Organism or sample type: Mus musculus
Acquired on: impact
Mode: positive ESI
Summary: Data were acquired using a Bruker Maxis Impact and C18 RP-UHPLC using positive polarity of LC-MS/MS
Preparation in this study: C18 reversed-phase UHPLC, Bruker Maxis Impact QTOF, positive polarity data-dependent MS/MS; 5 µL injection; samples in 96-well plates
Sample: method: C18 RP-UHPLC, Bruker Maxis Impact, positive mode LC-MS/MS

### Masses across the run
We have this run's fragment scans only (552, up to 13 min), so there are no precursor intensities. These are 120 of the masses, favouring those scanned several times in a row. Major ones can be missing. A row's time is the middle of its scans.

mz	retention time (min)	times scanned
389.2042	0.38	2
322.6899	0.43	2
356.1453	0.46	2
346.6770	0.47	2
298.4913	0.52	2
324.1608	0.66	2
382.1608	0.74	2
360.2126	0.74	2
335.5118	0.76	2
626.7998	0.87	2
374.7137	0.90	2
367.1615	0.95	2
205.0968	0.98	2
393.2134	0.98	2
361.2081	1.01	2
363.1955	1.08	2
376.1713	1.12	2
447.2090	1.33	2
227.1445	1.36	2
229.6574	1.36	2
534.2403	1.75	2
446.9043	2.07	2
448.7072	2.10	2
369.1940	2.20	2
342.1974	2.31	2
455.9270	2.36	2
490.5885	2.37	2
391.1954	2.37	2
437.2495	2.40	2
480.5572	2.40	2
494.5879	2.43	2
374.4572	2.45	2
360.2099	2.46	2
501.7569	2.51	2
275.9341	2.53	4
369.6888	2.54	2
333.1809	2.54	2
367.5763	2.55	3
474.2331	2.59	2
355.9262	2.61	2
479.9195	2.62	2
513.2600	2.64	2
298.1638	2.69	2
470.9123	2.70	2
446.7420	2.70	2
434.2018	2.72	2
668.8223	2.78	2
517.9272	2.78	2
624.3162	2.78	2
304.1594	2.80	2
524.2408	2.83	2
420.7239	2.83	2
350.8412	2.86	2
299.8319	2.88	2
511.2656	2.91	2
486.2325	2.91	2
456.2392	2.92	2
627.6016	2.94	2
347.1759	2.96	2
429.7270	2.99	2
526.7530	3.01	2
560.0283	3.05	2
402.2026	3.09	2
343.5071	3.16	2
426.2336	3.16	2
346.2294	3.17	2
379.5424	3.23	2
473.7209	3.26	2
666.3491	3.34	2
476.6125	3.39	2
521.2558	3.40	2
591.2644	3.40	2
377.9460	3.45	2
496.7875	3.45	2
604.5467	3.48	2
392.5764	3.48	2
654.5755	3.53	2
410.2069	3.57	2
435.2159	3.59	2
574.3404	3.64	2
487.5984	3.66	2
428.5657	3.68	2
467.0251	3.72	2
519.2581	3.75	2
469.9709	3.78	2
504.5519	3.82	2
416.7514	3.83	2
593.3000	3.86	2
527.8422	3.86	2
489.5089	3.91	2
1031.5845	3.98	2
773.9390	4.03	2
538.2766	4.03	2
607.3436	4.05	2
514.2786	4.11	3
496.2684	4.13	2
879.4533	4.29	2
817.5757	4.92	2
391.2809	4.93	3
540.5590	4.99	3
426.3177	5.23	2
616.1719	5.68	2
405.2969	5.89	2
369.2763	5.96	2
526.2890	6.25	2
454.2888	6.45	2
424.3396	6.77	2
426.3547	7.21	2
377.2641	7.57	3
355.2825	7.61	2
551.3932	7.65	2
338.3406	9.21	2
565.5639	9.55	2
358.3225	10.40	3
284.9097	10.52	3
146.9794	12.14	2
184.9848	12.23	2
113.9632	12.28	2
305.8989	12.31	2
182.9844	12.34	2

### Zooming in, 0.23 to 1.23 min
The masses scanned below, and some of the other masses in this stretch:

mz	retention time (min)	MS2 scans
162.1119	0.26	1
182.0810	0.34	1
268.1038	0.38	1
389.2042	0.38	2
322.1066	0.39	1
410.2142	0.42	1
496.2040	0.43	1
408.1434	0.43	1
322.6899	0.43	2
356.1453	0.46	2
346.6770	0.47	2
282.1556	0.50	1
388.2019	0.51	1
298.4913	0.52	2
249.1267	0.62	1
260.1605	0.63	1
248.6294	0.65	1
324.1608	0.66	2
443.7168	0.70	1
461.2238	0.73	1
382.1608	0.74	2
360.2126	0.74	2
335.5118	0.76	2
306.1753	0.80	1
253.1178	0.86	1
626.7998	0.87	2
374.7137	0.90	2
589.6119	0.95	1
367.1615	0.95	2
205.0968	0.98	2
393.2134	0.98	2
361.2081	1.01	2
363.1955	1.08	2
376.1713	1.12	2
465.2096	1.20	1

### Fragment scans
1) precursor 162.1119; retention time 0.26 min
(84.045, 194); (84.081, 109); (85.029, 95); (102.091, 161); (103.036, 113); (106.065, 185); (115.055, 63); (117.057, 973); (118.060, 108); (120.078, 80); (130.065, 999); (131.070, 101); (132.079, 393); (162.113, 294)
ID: The ion is C7H16NO3+. Some main peaks are unassigned, so the spectrum may be mixed.

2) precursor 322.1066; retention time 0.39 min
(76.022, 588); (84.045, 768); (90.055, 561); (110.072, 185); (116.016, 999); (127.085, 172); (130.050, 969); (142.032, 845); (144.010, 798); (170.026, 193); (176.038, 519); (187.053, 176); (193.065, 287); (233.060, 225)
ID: [M+H]+ of C11H19N3O6S; a weak lead is COC(=O)CNC(=O)C(CS)NC(=O)CCC(N)C(=O)O or something close to it. Estimated probability 0.55. Likely class: Carboxylic acids and derivatives.
Fragment ions: 76.022 C2H6NS+; 84.045 C4H6NO+; 90.055 C3H8NO2+; 116.016 C4H6NOS+; 127.085 C6H11N2O+; 142.032 C6H8NOS+; 144.010 C5H6NO2S+; 170.026 C7H8NO2S+; 176.038 C9H8N2S+•; 187.053 C7H11N2O2S+; 193.065 C9H11N3S+•; 233.060 C11H11N3OS+•

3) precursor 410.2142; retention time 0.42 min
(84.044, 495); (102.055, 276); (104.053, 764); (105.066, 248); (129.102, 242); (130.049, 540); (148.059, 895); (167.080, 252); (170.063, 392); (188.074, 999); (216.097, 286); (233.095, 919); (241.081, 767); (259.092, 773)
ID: Low-mass fragments fit 130.049 C5H8NO3+, 84.044 C4H6NO+. Commonly read as 84.044 (glutamate or glutamine fragment), though other structures fit.

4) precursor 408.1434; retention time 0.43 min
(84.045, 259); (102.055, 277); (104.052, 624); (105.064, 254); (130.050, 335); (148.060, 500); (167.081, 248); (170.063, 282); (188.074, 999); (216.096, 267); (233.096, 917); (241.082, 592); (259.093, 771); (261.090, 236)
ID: Likely formula C15H25N3O8S ([M+H]+, ion C15H26N3O8S+). Estimated probability 0.96.
Structure candidates for C15H25N3O8S [M+H]+, most likely first: Met-Glu-Glu, CSCCC(N)C(=O)NC(CCC(=O)O)C(=O)NC(CCC(=O)O)C(=O)O (0.45); not listed (0.55)
Fragment ions: 84.045 C4H6NO+; 102.055 C4H8NO2+; 104.052 C4H10NS+; 105.064 C3H9N2O2+; 130.050 C5H8NO3+; 148.060 C5H10NO4+; 167.081 C8H11N2O2+; 170.063 C8H12NOS+; 216.096 C8H14N3O4+; 241.082 C7H17N2O5S+; 259.093 C7H19N2O6S+; 261.090 C13H15N3OS+•

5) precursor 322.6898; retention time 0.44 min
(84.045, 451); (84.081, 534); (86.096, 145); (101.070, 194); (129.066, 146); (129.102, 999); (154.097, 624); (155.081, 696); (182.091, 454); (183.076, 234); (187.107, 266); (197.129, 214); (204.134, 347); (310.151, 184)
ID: Low-mass fragments fit 101.070 C4H9N2O+, 86.096 C5H12N+, 84.081 C5H10N+, 84.045 C4H6NO+. Commonly read as 84.081 (lysine or pipecolate immonium), 84.045 (glutamate or glutamine fragment), though other structures fit.

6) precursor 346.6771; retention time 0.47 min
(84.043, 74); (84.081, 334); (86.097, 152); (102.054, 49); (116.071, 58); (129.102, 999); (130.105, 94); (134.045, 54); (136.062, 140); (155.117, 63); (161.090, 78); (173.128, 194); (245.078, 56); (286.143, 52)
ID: Low-mass fragments fit 86.097 C5H12N+, 84.081 C5H10N+, 84.043 C4H6NO+. Commonly read as 86.097 (leucine or isoleucine immonium), 84.081 (lysine or pipecolate immonium), though other structures fit.

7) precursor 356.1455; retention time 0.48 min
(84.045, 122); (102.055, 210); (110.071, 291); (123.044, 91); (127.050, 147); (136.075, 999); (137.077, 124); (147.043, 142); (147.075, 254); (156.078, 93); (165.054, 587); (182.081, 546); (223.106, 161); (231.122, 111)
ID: [M+H]+ of C15H21N3O7; a weak lead is Ser-Ser-Tyr, NC(CO)C(=O)NC(CO)C(=O)NC(Cc1ccc(O)cc1)C(=O)O or something close to it. Estimated probability 0.63. Likely class: Polypeptides.
Fragment ions: 110.071 C5H8N3+; 123.044 C7H7O2+; 127.050 C5H7N2O2+; 147.043 C9H7O2+; 147.075 C5H11N2O3+; 156.078 C11H10N+; 182.081 C12H10N2+•; 223.106 C11H15N2O3+; 231.122 C11H19O5+

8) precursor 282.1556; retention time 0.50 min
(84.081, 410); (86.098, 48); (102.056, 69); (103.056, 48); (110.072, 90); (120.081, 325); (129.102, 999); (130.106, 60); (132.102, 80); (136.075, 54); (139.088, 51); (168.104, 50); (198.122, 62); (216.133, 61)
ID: Low-mass fragments fit 132.102 C6H14NO2+.

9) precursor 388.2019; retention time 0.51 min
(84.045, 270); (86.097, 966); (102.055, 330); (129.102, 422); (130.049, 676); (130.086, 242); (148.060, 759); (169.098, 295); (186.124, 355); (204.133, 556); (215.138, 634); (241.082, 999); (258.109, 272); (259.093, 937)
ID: Low-mass fragments fit 130.086 C6H12NO2+, 130.049 C5H8NO3+, 102.055 C4H8NO2+, 86.097 C5H12N+, 84.045 C4H6NO+. Commonly read as 86.097 (leucine or isoleucine immonium), 84.045 (glutamate or glutamine fragment), though other structures fit.

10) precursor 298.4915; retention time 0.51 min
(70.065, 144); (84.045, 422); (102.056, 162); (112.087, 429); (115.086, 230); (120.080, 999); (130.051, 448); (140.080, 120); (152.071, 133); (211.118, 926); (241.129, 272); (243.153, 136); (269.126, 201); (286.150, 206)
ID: Low-mass fragments fit 70.065 C4H8N+.

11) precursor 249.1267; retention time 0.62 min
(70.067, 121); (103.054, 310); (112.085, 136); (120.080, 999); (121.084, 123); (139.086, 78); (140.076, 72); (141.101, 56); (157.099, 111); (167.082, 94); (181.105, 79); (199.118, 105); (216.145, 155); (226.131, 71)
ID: Ion formula probably C10H21N2O3S+. This scan alone may not settle the call. Estimated probability 0.68.
Fragment ions: 103.054 C8H7+; 139.086 C7H11N2O+; 141.101 C7H13N2O+; 167.082 C5H15N2O2S+

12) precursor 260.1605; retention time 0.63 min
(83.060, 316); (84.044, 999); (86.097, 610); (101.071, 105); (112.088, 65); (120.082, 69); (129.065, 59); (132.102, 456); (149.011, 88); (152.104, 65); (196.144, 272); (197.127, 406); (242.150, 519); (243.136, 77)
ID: [M+H]+ of C11H21N3O4; a weak lead is Gln-Leu, CC(C)CC(NC(=O)C(N)CCC(N)=O)C(=O)O or something close to it. Estimated probability 0.54. Likely class: Carboxylic acids and derivatives.
Fragment ions: 83.060 C4H7N2+; 84.044 C4H6NO+; 86.097 C5H12N+; 101.071 C4H9N2O+; 129.065 C5H9N2O2+; 132.102 C6H14NO2+; 197.127 C10H17N2O2+

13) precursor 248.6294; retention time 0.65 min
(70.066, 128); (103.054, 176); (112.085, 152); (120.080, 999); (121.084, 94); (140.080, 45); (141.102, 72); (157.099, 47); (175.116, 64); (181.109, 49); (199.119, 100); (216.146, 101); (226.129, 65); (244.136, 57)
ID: Unknown.

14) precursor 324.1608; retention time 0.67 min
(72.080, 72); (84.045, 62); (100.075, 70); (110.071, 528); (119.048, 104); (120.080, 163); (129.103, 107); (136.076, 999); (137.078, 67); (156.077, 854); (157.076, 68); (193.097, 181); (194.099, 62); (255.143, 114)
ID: Low-mass fragments fit 100.075 C5H10NO+, 72.080 C4H10N+.

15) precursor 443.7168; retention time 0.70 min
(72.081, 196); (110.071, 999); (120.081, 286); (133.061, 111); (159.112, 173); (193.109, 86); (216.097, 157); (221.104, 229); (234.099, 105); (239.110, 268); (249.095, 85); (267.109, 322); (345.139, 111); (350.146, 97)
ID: Low-mass fragments fit 72.081 C4H10N+.

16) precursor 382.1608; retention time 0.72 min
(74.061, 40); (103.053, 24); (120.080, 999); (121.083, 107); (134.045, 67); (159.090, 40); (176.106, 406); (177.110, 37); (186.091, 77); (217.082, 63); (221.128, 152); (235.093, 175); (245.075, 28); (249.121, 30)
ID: [M+H]+ of C17H23N3O7; a weak lead is Phe-Thr-Asp, CC(O)C(NC(=O)C(N)Cc1ccccc1)C(=O)NC(CC(=O)O)C(=O)O or something close to it. Estimated probability 0.65. Likely class: Polypeptides.
Fragment ions: 159.090 C10H11N2+; 176.106 C11H14NO+; 186.091 C12H12NO+; 221.128 C12H17N2O2+

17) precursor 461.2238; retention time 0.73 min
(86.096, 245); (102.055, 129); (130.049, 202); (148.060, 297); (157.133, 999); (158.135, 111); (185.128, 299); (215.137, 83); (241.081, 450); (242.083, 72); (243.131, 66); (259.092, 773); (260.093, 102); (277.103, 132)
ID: Likely formula C19H32N4O9 ([M+H]+, ion C19H33N4O9+). Estimated probability 1.00. Likely class: Polypeptides.
Fragment ions: 86.096 C5H12N+; 102.055 C4H8NO2+; 130.049 C5H8NO3+; 148.060 C5H10NO4+; 157.133 C8H17N2O+; 185.128 C9H17N2O2+; 215.137 C10H19N2O3+; 241.081 C10H13N2O5+; 243.131 C11H19N2O4+

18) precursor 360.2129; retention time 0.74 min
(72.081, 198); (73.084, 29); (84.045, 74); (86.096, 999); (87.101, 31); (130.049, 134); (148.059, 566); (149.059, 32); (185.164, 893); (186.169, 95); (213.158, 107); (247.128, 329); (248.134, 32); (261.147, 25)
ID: Likely formula C16H29N3O6 ([M+H]+, ion C16H30N3O6+). Estimated probability 0.98. Likely class: Polypeptides.
Structure candidates for C16H29N3O6 [M+H]+, most likely first: Leu-Val-Glu, CC(C)CC(N)C(=O)NC(C(=O)NC(CCC(=O)O)C(=O)O)C(C)C (0.18); Ile-Val-Glu, CCC(C)C(N)C(=O)NC(C(=O)NC(CCC(=O)O)C(=O)O)C(C)C (0.09); Val-Leu-Glu, CC(C)CC(NC(=O)C(N)C(C)C)C(=O)NC(CCC(=O)O)C(=O)O (0.04); not listed (0.69)
Fragment ions: 72.081 C4H10N+; 84.045 C4H6NO+; 86.096 C5H12N+; 130.049 C5H8NO3+; 148.059 C5H10NO4+; 185.164 C10H21N2O+; 213.158 C11H21N2O2+; 247.128 C10H19N2O5+

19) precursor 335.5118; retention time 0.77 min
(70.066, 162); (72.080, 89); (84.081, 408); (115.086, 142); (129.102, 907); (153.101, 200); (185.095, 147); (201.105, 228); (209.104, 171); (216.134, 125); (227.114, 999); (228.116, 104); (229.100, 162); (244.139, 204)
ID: Low-mass fragments fit 115.086 C5H11N2O+, 84.081 C5H10N+, 72.080 C4H10N+. Commonly read as 84.081 (lysine or pipecolate immonium), though other structures fit.

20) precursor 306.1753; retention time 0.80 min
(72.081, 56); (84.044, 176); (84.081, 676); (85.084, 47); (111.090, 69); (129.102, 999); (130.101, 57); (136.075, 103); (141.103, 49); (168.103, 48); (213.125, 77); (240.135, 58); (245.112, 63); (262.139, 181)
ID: Low-mass fragments fit 111.090 C6H11N2+, 84.081 C5H10N+, 84.044 C4H6NO+, 72.081 C4H10N+. Commonly read as 84.081 (lysine or pipecolate immonium), 84.044 (glutamate or glutamine fragment), though other structures fit.

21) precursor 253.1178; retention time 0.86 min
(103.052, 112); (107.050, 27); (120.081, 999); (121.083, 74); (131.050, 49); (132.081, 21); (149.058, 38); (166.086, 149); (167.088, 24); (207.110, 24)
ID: Likely H-Phe-Ser-OH, NC(Cc1ccccc1)C(=O)NC(CO)C(=O)O or a close isomer (C12H16N2O4, [M+H]+). Estimated probability 0.72. Likely class: Carboxylic acids and derivatives.
Fragment ions: 103.052 C8H7+; 166.086 C9H12NO2+

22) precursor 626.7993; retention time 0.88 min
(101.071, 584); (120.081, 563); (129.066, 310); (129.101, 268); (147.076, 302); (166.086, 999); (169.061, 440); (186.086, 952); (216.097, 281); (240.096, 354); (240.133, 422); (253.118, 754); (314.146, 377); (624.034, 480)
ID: Low-mass fragments fit 166.086 C9H12NO2+, 101.071 C4H9N2O+.

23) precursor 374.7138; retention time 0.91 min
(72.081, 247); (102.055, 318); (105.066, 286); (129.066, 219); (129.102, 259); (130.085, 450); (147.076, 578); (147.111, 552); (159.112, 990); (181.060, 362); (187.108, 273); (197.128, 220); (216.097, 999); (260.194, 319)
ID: Low-mass fragments fit 147.111 C6H15N2O2+, 72.081 C4H10N+.

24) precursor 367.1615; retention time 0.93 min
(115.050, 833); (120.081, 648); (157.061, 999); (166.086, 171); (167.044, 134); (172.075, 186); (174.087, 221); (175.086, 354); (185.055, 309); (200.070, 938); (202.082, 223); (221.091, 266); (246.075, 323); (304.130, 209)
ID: Low-mass fragments fit 166.086 C9H12NO2+.

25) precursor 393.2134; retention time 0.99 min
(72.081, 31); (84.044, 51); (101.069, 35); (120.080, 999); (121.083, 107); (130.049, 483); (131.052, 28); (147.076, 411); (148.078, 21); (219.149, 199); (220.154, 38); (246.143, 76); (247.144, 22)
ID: Ion formula probably C19H29N4O5+. This scan alone may not settle the call. Estimated probability 0.69.
Structure candidates for C19H28N4O5 [M+H]+, most likely first: Val-Phe-Gln, CC(C)C(N)C(=O)NC(Cc1ccccc1)C(=O)NC(CCC(N)=O)C(=O)O (0.41); Phe-Val-Gln, CC(C)C(NC(=O)C(N)Cc1ccccc1)C(=O)NC(CCC(N)=O)C(=O)O (0.06); not listed (0.53)
Fragment ions: 84.044 C4H6NO+; 130.049 C5H8NO3+; 147.076 C5H11N2O3+; 246.143 C10H20N3O4+

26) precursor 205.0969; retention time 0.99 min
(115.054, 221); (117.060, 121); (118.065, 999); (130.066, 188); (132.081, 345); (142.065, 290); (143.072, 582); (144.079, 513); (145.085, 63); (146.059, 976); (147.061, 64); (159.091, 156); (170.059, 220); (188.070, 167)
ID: [M+H]+, C11H12N2O2, NC(Cc1c[nH]c2ccccc12)C(=O)O, Tryptophan [level 2]. Belongs to Indoles and derivatives.
Fragment ions: 115.054 C9H7+; 118.065 C8H8N+; 132.081 C9H10N+; 143.072 C10H9N+•; 144.079 C10H10N+; 146.059 C9H8NO+; 159.091 C10H11N2+ tryptophan immonium; 170.059 C11H8NO+

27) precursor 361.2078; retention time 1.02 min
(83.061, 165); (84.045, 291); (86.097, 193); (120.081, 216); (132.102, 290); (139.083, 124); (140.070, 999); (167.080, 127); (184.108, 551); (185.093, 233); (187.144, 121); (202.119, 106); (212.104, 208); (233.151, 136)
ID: Likely formula C15H28N4O6 ([M+H]+, ion C15H29N4O6+). Estimated probability 0.96.
Structure candidates for C15H28N4O6 [M+H]+, most likely first: Gln-Thr-Ile, CCC(C)C(NC(=O)C(NC(=O)C(N)CCC(N)=O)C(C)O)C(=O)O (0.05); Gln-Thr-Leu, CC(C)CC(NC(=O)C(NC(=O)C(N)CCC(N)=O)C(C)O)C(=O)O (0.05); not listed (0.90)
Fragment ions: 86.097 C5H12N+; 140.070 C7H10NO2+; 167.080 C8H11N2O2+; 185.093 C13H13O+; 187.144 C9H19N2O2+; 233.151 C13H19N3O+•

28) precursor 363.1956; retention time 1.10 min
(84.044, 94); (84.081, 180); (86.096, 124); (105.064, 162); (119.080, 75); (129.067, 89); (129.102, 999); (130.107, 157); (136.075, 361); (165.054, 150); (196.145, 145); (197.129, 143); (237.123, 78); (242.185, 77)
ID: Low-mass fragments fit 105.064 C3H9N2O2+, 86.096 C5H12N+, 84.081 C5H10N+, 84.044 C4H6NO+. Commonly read as 84.081 (lysine or pipecolate immonium), though other structures fit. Candidate ion formulas, none certain: C13H27N6O6+, score 0.13.

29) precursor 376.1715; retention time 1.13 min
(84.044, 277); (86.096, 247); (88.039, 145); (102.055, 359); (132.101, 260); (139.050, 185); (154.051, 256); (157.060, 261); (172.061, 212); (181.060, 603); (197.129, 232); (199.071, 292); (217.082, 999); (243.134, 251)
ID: Likely formula C15H25N3O8 ([M+H]+, ion C15H26N3O8+). Estimated probability 0.97. Likely class: Polypeptides.
Structure candidates for C15H25N3O8 [M+H]+, most likely first: Asp-Glu-Leu, CC(C)CC(NC(=O)C(CCC(=O)O)NC(=O)C(N)CC(=O)O)C(=O)O (0.10); Asp-Glu-Ile, CCC(C)C(NC(=O)C(CCC(=O)O)NC(=O)C(N)CC(=O)O)C(=O)O (0.07); Glu-Asp-Ile, CCC(C)C(NC(=O)C(CC(=O)O)NC(=O)C(N)CCC(=O)O)C(=O)O (0.04); not listed (0.79)
Fragment ions: 84.044 C4H6NO+; 86.096 C5H12N+; 88.039 C3H6NO2+; 102.055 C4H8NO2+; 132.101 C6H14NO2+; 154.051 C10H6N2+•; 157.060 C6H9N2O3+; 172.061 C10H8N2O+•; 181.060 C11H7N3+•; 199.071 C8H11N2O4+; 217.082 C8H13N2O5+; 243.134 C14H17N3O+•

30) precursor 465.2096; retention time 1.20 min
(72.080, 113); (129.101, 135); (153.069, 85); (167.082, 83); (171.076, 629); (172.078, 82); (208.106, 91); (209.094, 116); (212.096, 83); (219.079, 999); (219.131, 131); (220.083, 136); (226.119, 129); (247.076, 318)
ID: Ion formula probably C25H29N4O5+. Estimated probability 0.52.
Fragment ions: 72.080 C4H10N+; 153.069 C12H9+; 171.076 C7H11N2O3+; 208.106 C10H14N3O2+; 209.094 C15H13O+; 219.079 C16H11O+; 219.131 C9H19N2O4+

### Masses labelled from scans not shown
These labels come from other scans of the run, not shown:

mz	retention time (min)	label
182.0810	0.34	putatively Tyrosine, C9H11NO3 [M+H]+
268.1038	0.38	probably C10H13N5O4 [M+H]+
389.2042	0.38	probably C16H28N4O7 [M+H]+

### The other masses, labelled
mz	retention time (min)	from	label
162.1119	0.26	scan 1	probably C7H16NO3+ (the spectrum may be mixed)
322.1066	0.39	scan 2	tentatively COC(=O)CNC(=O)C(CS)NC(=O)CCC(N)C(=O)O or an isomer, C11H19N3O6S [M+H]+
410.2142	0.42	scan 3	unlabelled
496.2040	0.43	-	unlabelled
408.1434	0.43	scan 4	probably C15H25N3O8S [M+H]+
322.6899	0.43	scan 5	unlabelled
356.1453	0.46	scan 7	tentatively Ser-Ser-Tyr or an isomer, C15H21N3O7 [M+H]+
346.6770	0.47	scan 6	unlabelled
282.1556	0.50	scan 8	unlabelled
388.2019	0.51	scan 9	unlabelled
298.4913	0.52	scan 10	unlabelled
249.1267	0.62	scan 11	tentatively C10H21N2O3S+
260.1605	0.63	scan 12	tentatively Gln-Leu or an isomer, C11H21N3O4 [M+H]+
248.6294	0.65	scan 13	unlabelled
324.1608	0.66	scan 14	unlabelled
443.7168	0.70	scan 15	unlabelled
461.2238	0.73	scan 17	probably C19H32N4O9 [M+H]+
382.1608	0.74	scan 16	tentatively Phe-Thr-Asp or an isomer, C17H23N3O7 [M+H]+
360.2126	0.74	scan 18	probably C16H29N3O6 [M+H]+
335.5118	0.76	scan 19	unlabelled
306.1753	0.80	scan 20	unlabelled
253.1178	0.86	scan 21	likely H-Phe-Ser-OH or an isomer, C12H16N2O4 [M+H]+
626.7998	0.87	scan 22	unlabelled
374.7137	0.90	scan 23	unlabelled
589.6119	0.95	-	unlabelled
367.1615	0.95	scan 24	unlabelled
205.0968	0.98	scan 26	putatively Tryptophan, C11H12N2O2 [M+H]+
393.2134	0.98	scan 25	tentatively C19H29N4O5+
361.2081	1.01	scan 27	probably C15H28N4O6 [M+H]+
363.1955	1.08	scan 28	unlabelled
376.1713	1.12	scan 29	probably C15H25N3O8 [M+H]+
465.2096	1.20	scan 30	tentatively C25H29N4O5+